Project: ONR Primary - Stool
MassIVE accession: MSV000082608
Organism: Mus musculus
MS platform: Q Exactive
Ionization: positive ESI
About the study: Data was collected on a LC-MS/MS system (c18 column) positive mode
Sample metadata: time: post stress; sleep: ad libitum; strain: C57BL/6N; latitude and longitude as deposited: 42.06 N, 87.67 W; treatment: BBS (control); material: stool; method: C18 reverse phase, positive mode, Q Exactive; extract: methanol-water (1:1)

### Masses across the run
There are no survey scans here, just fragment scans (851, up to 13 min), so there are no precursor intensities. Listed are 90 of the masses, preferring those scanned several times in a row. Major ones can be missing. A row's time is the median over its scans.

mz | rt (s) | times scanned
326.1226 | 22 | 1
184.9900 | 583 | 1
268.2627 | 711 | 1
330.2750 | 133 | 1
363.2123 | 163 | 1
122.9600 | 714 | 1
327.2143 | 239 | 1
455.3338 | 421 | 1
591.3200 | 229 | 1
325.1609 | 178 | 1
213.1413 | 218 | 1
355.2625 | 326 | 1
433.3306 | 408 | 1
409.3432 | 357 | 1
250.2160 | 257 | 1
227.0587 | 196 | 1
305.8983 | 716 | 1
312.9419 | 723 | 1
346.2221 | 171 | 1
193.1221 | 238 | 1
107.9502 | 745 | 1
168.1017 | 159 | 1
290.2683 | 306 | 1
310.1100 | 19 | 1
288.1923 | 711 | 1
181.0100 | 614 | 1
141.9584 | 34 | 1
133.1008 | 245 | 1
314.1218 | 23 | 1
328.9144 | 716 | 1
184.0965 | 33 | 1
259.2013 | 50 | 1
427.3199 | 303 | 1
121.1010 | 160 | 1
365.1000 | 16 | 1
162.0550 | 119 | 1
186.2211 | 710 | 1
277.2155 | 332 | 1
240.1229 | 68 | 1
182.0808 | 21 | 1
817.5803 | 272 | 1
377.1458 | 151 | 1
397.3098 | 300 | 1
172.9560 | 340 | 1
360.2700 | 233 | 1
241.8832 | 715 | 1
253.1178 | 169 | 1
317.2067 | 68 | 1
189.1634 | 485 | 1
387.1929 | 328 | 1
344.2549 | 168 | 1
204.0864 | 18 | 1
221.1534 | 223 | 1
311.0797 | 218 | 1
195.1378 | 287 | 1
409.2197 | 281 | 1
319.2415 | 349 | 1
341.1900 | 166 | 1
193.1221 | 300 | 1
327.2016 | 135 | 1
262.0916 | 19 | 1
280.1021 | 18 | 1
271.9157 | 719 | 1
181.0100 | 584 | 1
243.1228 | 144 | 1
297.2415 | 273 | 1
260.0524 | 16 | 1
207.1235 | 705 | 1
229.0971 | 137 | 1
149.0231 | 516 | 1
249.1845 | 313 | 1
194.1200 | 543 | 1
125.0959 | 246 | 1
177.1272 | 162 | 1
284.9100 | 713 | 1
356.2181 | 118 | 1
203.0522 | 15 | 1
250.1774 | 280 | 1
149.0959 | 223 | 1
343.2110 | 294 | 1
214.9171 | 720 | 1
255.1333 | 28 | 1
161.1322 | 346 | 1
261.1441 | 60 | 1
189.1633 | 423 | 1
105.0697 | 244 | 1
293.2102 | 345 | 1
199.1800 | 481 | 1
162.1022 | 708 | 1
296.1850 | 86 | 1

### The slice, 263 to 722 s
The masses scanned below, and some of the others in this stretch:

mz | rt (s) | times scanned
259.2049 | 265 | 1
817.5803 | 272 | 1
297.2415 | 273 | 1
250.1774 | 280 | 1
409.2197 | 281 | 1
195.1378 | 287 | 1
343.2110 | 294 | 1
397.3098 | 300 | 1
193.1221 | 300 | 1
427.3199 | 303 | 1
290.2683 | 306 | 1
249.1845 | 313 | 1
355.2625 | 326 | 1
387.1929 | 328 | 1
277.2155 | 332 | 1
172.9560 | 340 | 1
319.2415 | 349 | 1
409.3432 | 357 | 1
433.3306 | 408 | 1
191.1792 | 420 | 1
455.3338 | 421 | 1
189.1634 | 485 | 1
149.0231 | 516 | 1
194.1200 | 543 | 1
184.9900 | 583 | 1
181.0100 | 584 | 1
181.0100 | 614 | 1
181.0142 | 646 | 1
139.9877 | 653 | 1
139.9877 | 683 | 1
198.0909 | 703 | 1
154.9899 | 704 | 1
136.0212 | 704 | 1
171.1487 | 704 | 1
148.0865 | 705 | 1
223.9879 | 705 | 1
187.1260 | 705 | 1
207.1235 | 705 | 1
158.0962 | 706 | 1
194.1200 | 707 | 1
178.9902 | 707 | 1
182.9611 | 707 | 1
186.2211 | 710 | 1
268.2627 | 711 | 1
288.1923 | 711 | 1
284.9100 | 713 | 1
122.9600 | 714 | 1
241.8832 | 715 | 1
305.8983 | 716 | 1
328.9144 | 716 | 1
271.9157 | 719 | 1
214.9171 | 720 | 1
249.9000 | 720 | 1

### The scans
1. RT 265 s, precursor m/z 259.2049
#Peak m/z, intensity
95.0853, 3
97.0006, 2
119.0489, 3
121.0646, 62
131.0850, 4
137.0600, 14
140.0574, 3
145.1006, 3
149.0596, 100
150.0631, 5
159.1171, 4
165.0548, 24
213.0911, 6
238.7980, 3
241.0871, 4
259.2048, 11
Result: Tentative composition C18H27O+. Much of the strong signal is not assigned to this ion.

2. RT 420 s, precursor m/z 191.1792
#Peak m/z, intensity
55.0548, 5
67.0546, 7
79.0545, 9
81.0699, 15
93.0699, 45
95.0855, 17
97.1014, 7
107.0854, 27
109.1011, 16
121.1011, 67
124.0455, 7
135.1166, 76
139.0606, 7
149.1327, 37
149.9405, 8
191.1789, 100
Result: Ion formula C14H23+; adduct and structure open. A better scan would help confirm this.
Fragment ions:
- m/z 55.0548 C4H7+
- m/z 67.0546 C5H7+
- m/z 79.0545 C6H7+
- m/z 81.0699 C6H9+
- m/z 93.0699 C7H9+ (C7H14 lost)
- m/z 95.0855 C7H11+ (C7H12 lost)
- m/z 97.1014 C7H13+ (C7H10 lost)
- m/z 107.0854 C8H11+ (C6H12 lost)
- m/z 109.1011 C8H13+ (C6H10 lost)
- m/z 121.1011 C9H13+ (C5H10 lost)
- m/z 135.1166 C10H15+ (C4H8 lost)
- m/z 149.1327 C11H17+ (C3H6 lost)
- m/z 191.1789 C14H23+ precursor

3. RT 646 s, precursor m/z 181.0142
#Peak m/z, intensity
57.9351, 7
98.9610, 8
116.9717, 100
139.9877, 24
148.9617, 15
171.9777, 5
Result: Reads as inorganic or metal-containing ion.

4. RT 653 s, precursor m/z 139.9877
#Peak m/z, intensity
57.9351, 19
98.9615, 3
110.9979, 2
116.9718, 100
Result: Reads as inorganic or metal-containing ion.

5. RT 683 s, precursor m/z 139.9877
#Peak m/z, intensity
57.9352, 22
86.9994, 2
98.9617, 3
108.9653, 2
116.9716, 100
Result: Reads as inorganic or metal-containing ion.

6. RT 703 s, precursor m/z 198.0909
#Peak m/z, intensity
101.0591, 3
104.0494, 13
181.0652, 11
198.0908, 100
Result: Likely formula C13H11NO ([M+H]+, ion C13H12NO+).
Fragment ions:
- m/z 104.0494 C7H6N+ (C6H6O lost)
- m/z 181.0652 C13H9O+ (NH3 lost)
- m/z 198.0908 C13H12NO+ precursor
Candidates for C13H11NO [M+H]+, with the chance of each:
- phenyl benzenecarboximidate, N=C(Oc1ccccc1)c1ccccc1 (12%)
- 2-phenylbenzamide, NC(=O)c1ccccc1-c1ccccc1 (4%)
- 2-(4H-chromen-2-yl)-1H-pyrrole, C1=C(c2ccc[nH]2)Oc2ccccc2C1 (3%)
- not listed (81%)

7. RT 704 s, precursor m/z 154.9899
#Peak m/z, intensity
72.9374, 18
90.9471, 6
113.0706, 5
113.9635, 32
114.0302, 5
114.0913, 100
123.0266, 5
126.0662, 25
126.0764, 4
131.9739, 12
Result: Likely iron adduct ion: FeC4H7N2O+. A better scan would help confirm this.

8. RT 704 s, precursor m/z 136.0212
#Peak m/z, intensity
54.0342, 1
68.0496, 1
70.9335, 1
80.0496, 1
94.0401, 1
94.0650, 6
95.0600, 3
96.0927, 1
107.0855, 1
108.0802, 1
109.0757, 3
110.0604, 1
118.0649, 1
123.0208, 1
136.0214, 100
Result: Unassigned.

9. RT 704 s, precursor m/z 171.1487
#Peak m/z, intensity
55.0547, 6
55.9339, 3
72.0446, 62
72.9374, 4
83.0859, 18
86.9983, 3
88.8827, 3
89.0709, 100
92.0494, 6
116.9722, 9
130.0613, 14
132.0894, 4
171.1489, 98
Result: Likely formula C9H18N2O ([M+H]+, ion C9H19N2O+).
Fragment ions:
- m/z 55.0547 C4H7+
- m/z 72.0446 C3H6NO+ (C6H13N lost)
- m/z 83.0859 C6H11+ (C3H8N2O lost)
- m/z 89.0709 C3H9N2O+ (C6H10 lost)
- m/z 92.0494 C6H6N+
- m/z 171.1489 C9H19N2O+ precursor
Candidates for C9H18N2O [M+H]+, with the chance of each:
- 3-Cyclohexyl-1,1-dimethylurea, CN(C)C(=O)NC1CCCCC1 (22%)
- not listed (78%)

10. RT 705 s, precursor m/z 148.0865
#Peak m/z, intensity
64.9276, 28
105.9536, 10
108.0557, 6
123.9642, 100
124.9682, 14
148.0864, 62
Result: Ion formula C8H10N3+; adduct and structure open. A better scan would help confirm this. Much of the strong signal is not assigned to this ion.

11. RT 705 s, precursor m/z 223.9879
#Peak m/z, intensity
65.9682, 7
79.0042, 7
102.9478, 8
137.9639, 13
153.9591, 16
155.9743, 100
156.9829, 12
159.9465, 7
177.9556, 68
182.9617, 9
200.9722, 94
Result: Reads as inorganic or metal-containing ion.

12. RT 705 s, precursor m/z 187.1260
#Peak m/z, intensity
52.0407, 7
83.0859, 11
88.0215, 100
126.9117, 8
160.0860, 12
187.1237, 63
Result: Likely formula C9H18N2S ([M+H]+, ion C9H19N2S+).
Fragment ions:
- m/z 83.0859 C6H11+
- m/z 88.0215 C3H6NS+ (C6H13N lost)
Candidates for C9H18N2S [M+H]+, with the chance of each:
- CSCC(N)=NC1CCCCC1 (in silico) (5%)
- N-ethyl-4-propan-2-yl-1,3-thiazinan-2-imine, CCN=C1NC(C(C)C)CCS1 (5%)
- 3-butyl-2,3,6,7-tetrahydro-1,4-thiazepin-5-amine, CCCCC1CSCCC(N)=N1 (5%)
- not listed (85%)

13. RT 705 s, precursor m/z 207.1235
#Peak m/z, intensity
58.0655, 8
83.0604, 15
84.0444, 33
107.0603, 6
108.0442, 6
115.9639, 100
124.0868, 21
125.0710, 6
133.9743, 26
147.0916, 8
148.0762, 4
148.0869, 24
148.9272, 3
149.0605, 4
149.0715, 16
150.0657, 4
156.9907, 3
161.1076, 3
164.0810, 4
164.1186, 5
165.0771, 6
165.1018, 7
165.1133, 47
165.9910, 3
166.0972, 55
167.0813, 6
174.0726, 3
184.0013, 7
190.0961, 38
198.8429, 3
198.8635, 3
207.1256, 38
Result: Tentative composition C10H15N4O+.
Fragment ions:
- m/z 58.0655 C3H8N+
- m/z 83.0604 C4H7N2+
- m/z 84.0444 C4H6NO+
- m/z 107.0603 C6H7N2+
- m/z 108.0442 C6H6NO+ (C4H9N3 lost)
- m/z 124.0868 C6H10N3+ (C4H5NO lost)
- m/z 125.0710 C6H9N2O+ (C4H6N2 lost)
- m/z 147.0916 C9H11N2+ (CH4N2O lost)
- m/z 148.0869 C8H10N3+ (C2H5NO lost)
- m/z 149.0715 C8H9N2O+ (C2H6N2 lost)
- m/z 164.1186 C9H14N3+ (HNCO lost)
- m/z 165.0771 C7H9N4O+ (C3H6 lost)
- m/z 165.1018 C9H13N2O+ (CH2N2 lost)
- m/z 165.1133 C8H13N4+ (C2H2O lost)
- m/z 166.0972 C8H12N3O+ (C2H3N lost)
- m/z 207.1256 C10H15N4O+ precursor

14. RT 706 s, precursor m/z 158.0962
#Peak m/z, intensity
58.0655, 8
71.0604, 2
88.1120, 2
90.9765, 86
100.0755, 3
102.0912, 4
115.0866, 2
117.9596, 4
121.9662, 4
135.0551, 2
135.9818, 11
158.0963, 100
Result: Reads as inorganic or metal-containing ion. A better scan would help confirm this.

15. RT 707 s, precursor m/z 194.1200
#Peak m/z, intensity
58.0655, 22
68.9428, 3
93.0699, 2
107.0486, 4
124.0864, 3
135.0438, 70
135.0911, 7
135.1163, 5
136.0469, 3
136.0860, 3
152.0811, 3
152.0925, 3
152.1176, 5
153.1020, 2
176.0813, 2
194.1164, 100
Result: Likely formula C11H15NO2 ([M+H]+, ion C11H16NO2+).
Fragment ions:
- m/z 58.0655 C3H8N+
- m/z 107.0486 C7H7O+ (C4H9NO lost)
- m/z 135.0438 C8H7O2+ (C3H9N lost)
- m/z 135.1163 C10H15+ (CHNO2 lost)
- m/z 194.1164 C11H16NO2+ precursor

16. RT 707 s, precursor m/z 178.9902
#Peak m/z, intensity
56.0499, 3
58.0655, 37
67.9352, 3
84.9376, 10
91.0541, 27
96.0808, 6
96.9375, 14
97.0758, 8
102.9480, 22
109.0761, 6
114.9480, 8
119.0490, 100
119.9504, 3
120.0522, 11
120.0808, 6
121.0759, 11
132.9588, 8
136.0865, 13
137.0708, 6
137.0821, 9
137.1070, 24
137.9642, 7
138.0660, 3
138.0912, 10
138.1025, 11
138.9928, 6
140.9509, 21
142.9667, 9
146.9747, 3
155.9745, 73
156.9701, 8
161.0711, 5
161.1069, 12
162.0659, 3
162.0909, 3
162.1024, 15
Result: Reads as inorganic or metal-containing ion. A better scan would help confirm this.

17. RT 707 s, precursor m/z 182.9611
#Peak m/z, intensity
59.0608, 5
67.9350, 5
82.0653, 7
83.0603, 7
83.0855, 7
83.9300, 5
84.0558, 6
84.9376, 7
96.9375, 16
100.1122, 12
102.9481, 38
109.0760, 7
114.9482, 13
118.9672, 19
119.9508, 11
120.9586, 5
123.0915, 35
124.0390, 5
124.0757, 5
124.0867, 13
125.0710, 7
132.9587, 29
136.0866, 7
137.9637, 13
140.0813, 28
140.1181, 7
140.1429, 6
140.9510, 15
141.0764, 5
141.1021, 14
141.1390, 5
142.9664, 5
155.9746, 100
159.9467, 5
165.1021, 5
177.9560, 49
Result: Reads as inorganic or metal-containing ion. A better scan would help confirm this.

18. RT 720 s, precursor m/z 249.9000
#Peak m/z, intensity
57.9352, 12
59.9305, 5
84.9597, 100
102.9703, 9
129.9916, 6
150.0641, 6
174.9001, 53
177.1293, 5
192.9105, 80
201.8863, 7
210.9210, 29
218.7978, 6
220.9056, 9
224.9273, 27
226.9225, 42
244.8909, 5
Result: Reads as inorganic or metal-containing ion.

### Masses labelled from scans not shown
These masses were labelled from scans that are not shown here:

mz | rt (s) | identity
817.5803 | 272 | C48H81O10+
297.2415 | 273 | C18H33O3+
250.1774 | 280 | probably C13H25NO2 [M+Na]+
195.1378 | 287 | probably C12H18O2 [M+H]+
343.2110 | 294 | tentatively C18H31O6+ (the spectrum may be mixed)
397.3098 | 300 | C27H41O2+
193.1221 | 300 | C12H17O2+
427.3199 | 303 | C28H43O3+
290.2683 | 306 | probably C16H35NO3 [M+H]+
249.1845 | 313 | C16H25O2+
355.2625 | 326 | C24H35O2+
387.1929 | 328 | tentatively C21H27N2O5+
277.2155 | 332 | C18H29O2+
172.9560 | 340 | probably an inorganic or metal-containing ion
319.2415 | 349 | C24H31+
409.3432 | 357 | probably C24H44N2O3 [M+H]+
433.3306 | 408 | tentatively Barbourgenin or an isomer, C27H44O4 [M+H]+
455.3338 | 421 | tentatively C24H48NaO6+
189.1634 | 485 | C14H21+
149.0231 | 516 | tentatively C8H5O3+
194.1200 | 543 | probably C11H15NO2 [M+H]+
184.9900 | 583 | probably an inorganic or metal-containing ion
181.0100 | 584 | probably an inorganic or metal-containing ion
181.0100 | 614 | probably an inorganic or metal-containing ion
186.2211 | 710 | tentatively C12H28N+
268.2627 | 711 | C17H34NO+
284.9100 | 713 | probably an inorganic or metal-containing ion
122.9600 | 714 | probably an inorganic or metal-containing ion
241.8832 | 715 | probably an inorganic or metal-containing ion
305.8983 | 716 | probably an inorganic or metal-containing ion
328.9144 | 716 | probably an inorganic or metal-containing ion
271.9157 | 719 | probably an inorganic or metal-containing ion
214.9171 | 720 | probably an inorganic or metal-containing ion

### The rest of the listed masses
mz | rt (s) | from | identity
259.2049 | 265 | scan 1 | tentatively C18H27O+ (the spectrum may be mixed)
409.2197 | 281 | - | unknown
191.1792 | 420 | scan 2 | probably C14H23+
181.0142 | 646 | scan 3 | probably an inorganic or metal-containing ion
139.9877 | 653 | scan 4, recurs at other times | probably an inorganic or metal-containing ion (perhaps background, or a peak's tail)
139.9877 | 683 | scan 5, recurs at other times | probably an inorganic or metal-containing ion (perhaps background, or a peak's tail)
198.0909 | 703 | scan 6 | probably C13H11NO [M+H]+
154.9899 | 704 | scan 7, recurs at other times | probably an iron adduct ion (perhaps background, or a peak's tail)
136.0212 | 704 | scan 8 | unknown
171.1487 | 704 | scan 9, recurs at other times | probably C9H18N2O [M+H]+ (perhaps background, or a peak's tail)
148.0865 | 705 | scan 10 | probably C8H10N3+ (the spectrum may be mixed)
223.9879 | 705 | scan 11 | probably an inorganic or metal-containing ion
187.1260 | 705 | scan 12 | probably C9H18N2S [M+H]+
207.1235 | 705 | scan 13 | tentatively C10H15N4O+
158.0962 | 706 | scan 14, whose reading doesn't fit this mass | unknown
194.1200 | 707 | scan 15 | probably C11H15NO2 [M+H]+
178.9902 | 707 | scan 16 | probably an inorganic or metal-containing ion
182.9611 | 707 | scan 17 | probably an inorganic or metal-containing ion
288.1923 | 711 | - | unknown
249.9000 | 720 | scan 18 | probably an inorganic or metal-containing ion